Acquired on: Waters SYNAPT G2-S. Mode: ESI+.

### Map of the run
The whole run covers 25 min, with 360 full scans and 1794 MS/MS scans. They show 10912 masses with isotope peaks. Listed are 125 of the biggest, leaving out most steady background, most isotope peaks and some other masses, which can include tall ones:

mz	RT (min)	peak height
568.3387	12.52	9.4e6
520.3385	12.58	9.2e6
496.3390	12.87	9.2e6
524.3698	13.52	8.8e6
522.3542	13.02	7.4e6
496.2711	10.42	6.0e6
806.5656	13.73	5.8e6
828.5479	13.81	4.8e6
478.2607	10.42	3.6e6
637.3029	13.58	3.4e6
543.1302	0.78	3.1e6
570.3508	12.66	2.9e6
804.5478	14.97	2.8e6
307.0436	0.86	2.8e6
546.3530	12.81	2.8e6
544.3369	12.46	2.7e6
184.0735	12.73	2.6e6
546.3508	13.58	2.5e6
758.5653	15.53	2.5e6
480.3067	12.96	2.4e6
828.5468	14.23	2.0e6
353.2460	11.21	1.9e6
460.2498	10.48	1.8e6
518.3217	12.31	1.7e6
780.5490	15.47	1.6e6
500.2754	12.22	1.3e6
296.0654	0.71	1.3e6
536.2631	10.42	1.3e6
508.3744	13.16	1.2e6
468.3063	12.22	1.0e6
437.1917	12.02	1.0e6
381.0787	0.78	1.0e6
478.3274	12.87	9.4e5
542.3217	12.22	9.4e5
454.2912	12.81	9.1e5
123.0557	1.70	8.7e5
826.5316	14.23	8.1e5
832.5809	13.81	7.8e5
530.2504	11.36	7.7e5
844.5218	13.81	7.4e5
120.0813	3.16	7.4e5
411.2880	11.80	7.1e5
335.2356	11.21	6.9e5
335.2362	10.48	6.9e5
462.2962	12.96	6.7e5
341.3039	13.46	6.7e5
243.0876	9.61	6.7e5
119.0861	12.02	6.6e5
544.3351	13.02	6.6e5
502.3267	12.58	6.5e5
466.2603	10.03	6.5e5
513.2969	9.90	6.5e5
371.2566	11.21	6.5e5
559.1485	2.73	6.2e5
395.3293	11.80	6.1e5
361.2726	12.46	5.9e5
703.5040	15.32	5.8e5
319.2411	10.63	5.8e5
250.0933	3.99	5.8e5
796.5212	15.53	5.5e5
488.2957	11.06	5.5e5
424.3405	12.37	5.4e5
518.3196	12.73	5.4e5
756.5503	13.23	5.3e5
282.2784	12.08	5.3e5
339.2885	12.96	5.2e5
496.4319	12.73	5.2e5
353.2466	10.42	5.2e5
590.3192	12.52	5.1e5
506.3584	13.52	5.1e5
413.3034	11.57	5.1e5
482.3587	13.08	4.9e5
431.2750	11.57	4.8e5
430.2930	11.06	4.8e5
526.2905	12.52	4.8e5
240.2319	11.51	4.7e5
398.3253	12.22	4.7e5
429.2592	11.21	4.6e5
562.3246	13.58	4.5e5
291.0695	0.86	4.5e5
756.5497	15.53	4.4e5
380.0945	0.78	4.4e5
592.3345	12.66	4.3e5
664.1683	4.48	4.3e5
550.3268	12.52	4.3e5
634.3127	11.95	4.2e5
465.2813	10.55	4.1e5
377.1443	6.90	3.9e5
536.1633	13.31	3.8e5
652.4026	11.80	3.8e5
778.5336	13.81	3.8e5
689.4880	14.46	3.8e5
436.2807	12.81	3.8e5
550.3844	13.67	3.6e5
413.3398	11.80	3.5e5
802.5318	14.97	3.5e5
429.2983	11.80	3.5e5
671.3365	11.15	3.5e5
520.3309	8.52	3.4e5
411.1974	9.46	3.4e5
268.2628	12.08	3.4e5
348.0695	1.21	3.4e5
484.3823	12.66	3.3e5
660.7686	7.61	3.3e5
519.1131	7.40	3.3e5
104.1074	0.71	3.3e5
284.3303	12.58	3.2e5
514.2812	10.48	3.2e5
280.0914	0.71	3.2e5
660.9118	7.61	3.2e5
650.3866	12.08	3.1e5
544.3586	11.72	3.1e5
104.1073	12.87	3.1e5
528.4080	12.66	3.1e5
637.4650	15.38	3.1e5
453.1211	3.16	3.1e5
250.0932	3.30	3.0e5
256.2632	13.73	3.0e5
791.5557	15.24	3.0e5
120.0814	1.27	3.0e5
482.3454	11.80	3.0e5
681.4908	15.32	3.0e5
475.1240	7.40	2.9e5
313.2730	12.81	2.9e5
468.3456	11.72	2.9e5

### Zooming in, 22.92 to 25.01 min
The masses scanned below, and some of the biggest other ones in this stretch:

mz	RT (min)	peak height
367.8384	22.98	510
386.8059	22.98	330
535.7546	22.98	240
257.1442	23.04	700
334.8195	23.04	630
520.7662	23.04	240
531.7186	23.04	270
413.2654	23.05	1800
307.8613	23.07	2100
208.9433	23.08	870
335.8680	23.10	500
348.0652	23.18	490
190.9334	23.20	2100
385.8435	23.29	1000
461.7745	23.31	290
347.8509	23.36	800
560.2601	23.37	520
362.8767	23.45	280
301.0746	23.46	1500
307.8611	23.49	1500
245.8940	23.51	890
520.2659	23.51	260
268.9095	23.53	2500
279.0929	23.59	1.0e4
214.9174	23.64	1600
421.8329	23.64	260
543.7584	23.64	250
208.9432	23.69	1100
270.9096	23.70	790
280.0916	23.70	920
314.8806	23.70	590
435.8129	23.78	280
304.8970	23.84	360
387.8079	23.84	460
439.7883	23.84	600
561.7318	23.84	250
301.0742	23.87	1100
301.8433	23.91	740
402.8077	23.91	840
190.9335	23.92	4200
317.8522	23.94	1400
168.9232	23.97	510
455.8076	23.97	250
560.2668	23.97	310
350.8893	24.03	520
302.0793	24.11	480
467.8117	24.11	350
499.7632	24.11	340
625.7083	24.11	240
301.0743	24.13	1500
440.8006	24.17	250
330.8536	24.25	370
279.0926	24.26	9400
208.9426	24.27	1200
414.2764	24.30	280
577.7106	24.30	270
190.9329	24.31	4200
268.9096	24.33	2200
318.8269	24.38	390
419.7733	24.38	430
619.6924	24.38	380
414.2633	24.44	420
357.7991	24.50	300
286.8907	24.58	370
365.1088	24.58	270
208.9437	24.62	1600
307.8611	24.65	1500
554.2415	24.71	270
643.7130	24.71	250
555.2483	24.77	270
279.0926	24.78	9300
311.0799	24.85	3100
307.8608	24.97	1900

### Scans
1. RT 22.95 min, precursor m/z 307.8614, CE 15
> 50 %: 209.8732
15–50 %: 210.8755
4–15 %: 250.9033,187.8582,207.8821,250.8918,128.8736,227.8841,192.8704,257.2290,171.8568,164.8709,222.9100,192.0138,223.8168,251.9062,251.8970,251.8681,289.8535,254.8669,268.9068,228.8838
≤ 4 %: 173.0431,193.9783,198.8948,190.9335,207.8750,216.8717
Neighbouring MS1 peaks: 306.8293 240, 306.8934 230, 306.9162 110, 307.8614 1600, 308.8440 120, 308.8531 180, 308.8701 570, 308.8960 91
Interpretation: Reads as inorganic or metal-containing ion. A better scan would help confirm this. Confidence 0.78.

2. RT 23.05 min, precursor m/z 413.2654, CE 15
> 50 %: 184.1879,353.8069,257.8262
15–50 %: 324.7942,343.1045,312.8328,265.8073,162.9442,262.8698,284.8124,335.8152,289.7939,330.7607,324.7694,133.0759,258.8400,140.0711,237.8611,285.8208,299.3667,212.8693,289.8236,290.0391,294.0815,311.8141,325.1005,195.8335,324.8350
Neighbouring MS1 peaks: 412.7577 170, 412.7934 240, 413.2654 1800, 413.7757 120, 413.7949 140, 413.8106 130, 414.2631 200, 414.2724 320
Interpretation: By mass alone: 140.0711 C7H10NO2+, 133.0759 C8H9N2+.

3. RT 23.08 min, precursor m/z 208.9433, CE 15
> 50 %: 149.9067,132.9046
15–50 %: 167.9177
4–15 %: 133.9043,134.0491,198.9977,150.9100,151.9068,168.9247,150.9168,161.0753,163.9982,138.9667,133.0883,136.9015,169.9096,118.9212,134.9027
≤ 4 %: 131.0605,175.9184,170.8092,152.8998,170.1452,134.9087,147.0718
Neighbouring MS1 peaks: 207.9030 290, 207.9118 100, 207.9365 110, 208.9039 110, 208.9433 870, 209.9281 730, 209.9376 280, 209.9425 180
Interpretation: Reads as inorganic or metal-containing ion. Confidence 0.80. The spectrum may be mixed.

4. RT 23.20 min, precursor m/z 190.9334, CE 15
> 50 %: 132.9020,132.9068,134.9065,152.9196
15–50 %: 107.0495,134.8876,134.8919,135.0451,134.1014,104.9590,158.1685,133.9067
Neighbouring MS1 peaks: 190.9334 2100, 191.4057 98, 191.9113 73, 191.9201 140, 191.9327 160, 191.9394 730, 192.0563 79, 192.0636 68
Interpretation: Reads as inorganic or metal-containing ion. A better scan would help confirm this. Confidence 0.78.

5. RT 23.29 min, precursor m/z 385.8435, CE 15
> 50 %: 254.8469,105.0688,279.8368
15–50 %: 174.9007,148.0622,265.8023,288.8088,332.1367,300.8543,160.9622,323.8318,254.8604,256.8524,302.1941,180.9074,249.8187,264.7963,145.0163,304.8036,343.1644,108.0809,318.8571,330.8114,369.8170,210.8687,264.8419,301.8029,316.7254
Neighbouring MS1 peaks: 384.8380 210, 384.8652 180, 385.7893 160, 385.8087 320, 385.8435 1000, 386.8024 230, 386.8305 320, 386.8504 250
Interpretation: By mass alone: 148.0622 C6H6N5+, 108.0809 C7H10N+. The spectrum may be mixed.

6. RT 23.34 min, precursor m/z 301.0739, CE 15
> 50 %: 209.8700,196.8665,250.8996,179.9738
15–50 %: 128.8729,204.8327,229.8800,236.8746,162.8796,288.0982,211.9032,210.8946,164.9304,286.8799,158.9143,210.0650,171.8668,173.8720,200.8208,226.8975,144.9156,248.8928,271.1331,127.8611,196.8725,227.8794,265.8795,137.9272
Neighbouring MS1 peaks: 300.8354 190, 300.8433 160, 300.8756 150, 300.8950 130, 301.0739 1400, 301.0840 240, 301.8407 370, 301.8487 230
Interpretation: Ion formula C18H15NaOP+; adduct and structure open. This ion alone may not settle the call. Much of the strong signal is not assigned to this ion. The spectrum may be mixed.

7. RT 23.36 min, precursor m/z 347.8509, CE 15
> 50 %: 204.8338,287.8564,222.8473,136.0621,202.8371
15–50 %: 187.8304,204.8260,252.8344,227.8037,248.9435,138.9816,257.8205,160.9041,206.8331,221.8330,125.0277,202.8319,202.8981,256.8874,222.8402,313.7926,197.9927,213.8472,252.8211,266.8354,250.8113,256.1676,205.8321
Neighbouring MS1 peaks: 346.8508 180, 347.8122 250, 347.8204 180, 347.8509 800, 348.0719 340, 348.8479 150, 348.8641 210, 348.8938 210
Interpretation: By mass alone: 136.0621 C5H6N5+. Commonly read as 136.0621 (protonated adenine), though other structures fit. The spectrum may be mixed.

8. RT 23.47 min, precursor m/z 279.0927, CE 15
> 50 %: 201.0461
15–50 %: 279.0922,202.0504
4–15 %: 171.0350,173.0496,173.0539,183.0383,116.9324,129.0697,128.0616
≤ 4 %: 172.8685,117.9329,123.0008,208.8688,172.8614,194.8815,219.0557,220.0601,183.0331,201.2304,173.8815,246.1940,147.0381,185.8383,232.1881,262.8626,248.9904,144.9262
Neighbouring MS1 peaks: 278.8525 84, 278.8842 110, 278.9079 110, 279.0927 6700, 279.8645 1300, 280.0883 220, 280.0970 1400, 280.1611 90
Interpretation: Tentatively Triphenylphosphine oxide, O=P(c1ccccc1)(c1ccccc1)c1ccccc1 (C18H15OP, [M+H]+). A better scan would help confirm this. Confidence 0.69.
Annotated peaks:
  m/z 279.0922 C18H16OP+ (precursor)
  m/z 201.0461 C12H10OP+ loss of C6H6
Chance of each structure for C18H15OP [M+H]+:
  Triphenylphosphine oxide, O=P(c1ccccc1)(c1ccccc1)c1ccccc1, p=0.69
  none of these, p=0.31

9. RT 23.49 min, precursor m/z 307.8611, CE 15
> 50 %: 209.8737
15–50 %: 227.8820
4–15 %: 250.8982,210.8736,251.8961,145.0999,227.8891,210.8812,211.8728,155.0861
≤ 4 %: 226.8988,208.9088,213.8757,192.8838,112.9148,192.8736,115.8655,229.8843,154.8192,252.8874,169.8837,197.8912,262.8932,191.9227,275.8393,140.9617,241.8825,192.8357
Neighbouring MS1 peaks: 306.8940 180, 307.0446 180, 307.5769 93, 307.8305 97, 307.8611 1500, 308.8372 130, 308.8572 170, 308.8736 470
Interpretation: Reads as inorganic or metal-containing ion. Confidence 0.80.

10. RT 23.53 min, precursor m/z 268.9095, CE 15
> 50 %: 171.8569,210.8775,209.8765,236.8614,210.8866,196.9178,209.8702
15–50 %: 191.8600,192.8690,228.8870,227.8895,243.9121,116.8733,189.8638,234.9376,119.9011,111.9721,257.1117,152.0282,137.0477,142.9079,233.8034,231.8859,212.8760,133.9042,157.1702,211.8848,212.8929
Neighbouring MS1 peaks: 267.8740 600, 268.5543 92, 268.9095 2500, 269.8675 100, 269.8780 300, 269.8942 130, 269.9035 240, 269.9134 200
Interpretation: No confident match or formula.

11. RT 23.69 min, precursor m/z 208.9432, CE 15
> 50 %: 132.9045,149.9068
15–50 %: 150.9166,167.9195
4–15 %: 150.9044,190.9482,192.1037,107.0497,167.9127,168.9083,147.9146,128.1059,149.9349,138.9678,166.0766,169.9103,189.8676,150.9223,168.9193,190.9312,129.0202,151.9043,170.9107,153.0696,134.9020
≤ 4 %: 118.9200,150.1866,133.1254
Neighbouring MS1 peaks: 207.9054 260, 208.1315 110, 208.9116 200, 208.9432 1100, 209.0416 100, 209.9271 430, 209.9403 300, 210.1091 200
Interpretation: Reads as inorganic or metal-containing ion. Confidence 0.80.

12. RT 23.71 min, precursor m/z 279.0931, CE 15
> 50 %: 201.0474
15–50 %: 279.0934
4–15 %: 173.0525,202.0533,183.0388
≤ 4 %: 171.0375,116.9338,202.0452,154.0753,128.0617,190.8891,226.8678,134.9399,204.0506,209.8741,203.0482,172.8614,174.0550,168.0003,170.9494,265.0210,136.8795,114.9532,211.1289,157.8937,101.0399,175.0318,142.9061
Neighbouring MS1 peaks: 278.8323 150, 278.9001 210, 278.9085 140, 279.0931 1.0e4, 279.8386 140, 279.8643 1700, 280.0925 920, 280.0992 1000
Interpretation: Tentatively Triphenylphosphine oxide, O=P(c1ccccc1)(c1ccccc1)c1ccccc1 (C18H15OP, [M+H]+). Confidence 0.70. Likely class: Benzene and substituted derivatives. A better scan would help confirm this.
Annotated peaks:
  m/z 279.0934 C18H16OP+ (precursor)
  m/z 201.0474 C12H10OP+ loss of C6H6
Chance of each structure for C18H15OP [M+H]+:
  Triphenylphosphine oxide, O=P(c1ccccc1)(c1ccccc1)c1ccccc1, p=0.70
  none of these, p=0.30

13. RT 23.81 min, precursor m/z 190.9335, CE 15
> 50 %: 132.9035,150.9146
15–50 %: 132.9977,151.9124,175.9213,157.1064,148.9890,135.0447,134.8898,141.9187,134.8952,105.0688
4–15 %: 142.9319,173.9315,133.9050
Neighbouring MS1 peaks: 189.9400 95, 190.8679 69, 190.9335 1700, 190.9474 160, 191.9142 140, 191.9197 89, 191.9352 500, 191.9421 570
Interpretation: Reads as inorganic or metal-containing ion. A better scan would help confirm this. Confidence 0.78.

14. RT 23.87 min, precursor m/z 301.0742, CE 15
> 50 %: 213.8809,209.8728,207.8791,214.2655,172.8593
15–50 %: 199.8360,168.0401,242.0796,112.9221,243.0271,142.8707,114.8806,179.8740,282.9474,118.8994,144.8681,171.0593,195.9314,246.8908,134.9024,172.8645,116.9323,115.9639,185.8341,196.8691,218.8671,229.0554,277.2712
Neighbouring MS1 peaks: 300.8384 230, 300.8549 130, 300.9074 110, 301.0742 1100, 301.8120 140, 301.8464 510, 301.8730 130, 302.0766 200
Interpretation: Ion formula C18H15NaOP+; adduct and structure open. This ion alone may not settle the call. Much of the strong signal is not assigned to this ion. The spectrum may be mixed.

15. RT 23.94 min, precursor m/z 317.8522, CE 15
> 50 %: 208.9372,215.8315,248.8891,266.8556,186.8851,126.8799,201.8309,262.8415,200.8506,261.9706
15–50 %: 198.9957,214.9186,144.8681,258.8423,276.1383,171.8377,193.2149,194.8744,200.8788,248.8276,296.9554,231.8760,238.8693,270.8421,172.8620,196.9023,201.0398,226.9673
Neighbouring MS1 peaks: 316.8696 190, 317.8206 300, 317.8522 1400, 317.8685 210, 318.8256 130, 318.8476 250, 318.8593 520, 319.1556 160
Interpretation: Unknown.

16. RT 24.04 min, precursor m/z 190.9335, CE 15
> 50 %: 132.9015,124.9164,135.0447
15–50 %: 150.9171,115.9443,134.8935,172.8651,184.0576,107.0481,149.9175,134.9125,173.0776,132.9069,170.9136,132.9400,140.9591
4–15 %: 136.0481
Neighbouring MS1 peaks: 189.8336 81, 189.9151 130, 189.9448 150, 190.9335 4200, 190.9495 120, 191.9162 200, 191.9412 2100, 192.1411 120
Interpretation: Reads as inorganic or metal-containing ion. A better scan would help confirm this. Confidence 0.78.

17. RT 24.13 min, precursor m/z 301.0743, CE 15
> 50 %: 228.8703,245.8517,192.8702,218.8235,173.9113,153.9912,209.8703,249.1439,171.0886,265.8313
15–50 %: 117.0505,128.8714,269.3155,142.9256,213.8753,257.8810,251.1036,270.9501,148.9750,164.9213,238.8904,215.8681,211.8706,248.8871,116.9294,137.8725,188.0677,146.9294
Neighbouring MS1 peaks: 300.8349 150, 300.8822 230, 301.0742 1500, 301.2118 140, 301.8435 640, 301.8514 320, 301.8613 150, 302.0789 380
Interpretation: Ion formula probably C18H15NaOP+. This ion alone may not settle the call. Much of the strong signal is not assigned to this ion. The spectrum may be mixed.

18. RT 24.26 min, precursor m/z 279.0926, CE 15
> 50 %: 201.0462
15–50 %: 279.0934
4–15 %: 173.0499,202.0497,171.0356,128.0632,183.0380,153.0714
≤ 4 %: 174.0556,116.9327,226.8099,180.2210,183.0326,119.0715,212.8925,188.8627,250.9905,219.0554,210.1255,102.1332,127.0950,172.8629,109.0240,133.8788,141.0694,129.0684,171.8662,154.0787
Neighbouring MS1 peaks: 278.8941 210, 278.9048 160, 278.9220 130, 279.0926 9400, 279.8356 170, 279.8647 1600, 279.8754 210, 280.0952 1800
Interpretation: Tentatively Triphenylphosphine oxide, O=P(c1ccccc1)(c1ccccc1)c1ccccc1 (C18H15OP, [M+H]+). Confidence 0.66. Likely class: Benzene and substituted derivatives. A better scan would help confirm this.
Annotated peaks:
  m/z 279.0934 C18H16OP+ (precursor)
  m/z 201.0462 C12H10OP+ loss of C6H6
Chance of each structure for C18H15OP [M+H]+:
  Triphenylphosphine oxide, O=P(c1ccccc1)(c1ccccc1)c1ccccc1, p=0.66
  none of these, p=0.34

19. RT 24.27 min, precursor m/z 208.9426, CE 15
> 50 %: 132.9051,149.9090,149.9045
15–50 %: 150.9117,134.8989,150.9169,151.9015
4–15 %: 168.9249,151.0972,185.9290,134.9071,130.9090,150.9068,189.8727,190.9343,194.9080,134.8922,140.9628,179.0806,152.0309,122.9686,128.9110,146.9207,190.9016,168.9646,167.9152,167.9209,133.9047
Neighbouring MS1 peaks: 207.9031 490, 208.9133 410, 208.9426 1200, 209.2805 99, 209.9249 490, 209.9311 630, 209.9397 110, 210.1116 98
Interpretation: Reads as inorganic or metal-containing ion. Confidence 0.80.

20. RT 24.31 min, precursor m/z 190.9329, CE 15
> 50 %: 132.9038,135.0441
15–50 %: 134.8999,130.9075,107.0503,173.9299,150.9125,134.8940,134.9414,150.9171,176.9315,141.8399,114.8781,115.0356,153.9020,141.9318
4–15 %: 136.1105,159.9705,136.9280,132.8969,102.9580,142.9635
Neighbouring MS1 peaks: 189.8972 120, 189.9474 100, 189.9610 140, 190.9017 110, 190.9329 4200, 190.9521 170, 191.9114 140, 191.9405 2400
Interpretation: Reads as inorganic or metal-containing ion. A better scan would help confirm this. Confidence 0.78.

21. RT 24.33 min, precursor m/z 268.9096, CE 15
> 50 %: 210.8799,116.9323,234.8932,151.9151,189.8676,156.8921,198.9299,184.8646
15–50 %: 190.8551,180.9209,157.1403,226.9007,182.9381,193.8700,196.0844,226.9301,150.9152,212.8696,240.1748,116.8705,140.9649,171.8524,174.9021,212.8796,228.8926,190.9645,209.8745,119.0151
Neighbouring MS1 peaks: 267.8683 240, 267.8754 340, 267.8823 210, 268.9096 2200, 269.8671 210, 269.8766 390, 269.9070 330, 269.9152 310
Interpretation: Neutral losses: C2H2O to 226.9007.

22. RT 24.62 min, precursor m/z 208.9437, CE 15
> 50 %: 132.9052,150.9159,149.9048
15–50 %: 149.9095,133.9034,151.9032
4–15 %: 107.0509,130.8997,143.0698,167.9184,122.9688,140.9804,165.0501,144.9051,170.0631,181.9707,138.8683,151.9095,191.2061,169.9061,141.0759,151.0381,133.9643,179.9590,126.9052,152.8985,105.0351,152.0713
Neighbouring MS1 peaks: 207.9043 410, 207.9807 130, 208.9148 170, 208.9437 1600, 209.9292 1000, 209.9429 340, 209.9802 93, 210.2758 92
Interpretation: Reads as inorganic or metal-containing ion. A better scan would help confirm this. Confidence 0.78.

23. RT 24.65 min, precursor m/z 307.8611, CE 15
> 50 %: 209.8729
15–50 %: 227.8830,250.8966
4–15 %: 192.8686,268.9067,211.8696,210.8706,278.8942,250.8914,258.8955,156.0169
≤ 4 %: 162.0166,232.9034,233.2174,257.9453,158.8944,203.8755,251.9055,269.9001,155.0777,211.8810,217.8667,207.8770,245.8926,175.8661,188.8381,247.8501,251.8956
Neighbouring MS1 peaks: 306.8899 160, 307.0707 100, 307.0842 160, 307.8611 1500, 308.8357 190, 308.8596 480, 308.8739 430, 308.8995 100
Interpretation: Reads as inorganic or metal-containing ion. Confidence 0.80.

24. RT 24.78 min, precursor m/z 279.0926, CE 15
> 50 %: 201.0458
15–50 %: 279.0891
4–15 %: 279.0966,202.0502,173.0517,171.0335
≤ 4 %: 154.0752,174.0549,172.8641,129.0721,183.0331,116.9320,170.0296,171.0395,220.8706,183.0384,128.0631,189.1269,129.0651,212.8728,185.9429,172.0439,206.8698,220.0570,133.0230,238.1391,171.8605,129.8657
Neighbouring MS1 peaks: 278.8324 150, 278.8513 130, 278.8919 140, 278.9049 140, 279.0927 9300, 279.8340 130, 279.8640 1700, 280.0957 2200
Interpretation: Ion formula C18H16OP+; adduct and structure open. A better scan would help confirm this.

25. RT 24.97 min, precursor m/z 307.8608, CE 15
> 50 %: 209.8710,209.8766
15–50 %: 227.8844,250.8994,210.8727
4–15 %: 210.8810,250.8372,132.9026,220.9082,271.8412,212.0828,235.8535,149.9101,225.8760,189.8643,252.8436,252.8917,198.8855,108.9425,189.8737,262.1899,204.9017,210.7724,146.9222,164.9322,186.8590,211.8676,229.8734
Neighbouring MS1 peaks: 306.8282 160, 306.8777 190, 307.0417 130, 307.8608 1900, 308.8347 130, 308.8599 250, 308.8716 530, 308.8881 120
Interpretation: Reads as inorganic or metal-containing ion. A better scan would help confirm this. Confidence 0.78.

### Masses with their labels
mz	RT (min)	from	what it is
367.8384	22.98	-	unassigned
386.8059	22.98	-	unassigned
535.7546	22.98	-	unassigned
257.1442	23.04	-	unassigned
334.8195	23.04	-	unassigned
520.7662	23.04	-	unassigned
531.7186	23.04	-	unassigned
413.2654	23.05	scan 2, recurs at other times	unassigned (perhaps background, or a peak's tail)
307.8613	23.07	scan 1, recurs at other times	probably an inorganic or metal-containing ion (perhaps background, or a peak's tail)
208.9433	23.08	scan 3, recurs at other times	probably an inorganic or metal-containing ion (perhaps background, or a peak's tail)
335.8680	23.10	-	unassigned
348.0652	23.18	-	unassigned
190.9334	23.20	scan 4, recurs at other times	probably an inorganic or metal-containing ion (perhaps background, or a peak's tail)
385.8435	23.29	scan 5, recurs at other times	unassigned (perhaps background, or a peak's tail)
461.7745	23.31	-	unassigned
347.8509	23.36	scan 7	unassigned
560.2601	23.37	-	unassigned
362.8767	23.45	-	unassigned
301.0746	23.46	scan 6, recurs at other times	probably C18H15NaOP+ (the spectrum may be mixed) (perhaps background, or a peak's tail)
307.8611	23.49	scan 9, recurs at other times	probably an inorganic or metal-containing ion (perhaps background, or a peak's tail)
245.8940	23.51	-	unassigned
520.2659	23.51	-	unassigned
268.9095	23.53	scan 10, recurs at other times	unassigned (perhaps background, or a peak's tail)
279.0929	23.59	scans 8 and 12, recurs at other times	tentatively Triphenylphosphine oxide, C18H15OP [M+H]+, usually a lab contaminant (perhaps background, or a peak's tail)
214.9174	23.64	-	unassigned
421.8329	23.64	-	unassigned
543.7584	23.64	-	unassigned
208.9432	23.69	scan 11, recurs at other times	probably an inorganic or metal-containing ion (perhaps background, or a peak's tail)
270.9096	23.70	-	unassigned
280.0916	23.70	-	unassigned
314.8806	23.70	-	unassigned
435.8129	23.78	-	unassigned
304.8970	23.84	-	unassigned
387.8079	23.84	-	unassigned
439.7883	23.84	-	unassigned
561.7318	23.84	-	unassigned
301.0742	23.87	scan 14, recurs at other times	probably C18H15NaOP+ (the spectrum may be mixed) (perhaps background, or a peak's tail)
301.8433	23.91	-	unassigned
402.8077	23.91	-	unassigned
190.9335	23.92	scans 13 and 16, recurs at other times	probably an inorganic or metal-containing ion (perhaps background, or a peak's tail)
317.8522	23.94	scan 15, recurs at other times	unassigned (perhaps background, or a peak's tail)
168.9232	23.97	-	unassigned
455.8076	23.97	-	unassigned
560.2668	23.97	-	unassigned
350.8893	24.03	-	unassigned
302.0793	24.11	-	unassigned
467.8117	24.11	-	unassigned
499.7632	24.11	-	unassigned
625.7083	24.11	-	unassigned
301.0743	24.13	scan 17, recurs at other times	tentatively C18H15NaOP+ (the spectrum may be mixed) (perhaps background, or a peak's tail)
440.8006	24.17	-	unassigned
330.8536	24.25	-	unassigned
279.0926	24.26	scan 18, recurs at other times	tentatively Triphenylphosphine oxide, C18H15OP [M+H]+, usually a lab contaminant (perhaps background, or a peak's tail)
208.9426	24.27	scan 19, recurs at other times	probably an inorganic or metal-containing ion (perhaps background, or a peak's tail)
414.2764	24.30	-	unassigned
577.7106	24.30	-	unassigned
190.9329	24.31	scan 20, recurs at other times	probably an inorganic or metal-containing ion (perhaps background, or a peak's tail)
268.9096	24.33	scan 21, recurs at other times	unassigned (perhaps background, or a peak's tail)
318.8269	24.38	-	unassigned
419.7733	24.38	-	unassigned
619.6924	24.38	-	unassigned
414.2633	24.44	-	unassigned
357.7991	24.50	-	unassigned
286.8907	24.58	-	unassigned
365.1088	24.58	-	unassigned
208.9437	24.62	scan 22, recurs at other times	probably an inorganic or metal-containing ion (perhaps background, or a peak's tail)
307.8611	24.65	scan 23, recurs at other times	probably an inorganic or metal-containing ion (perhaps background, or a peak's tail)
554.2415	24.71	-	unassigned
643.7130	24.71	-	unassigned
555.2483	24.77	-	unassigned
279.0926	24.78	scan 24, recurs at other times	probably C18H16OP+ (perhaps background, or a peak's tail)
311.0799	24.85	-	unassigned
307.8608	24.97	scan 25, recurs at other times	probably an inorganic or metal-containing ion (perhaps background, or a peak's tail)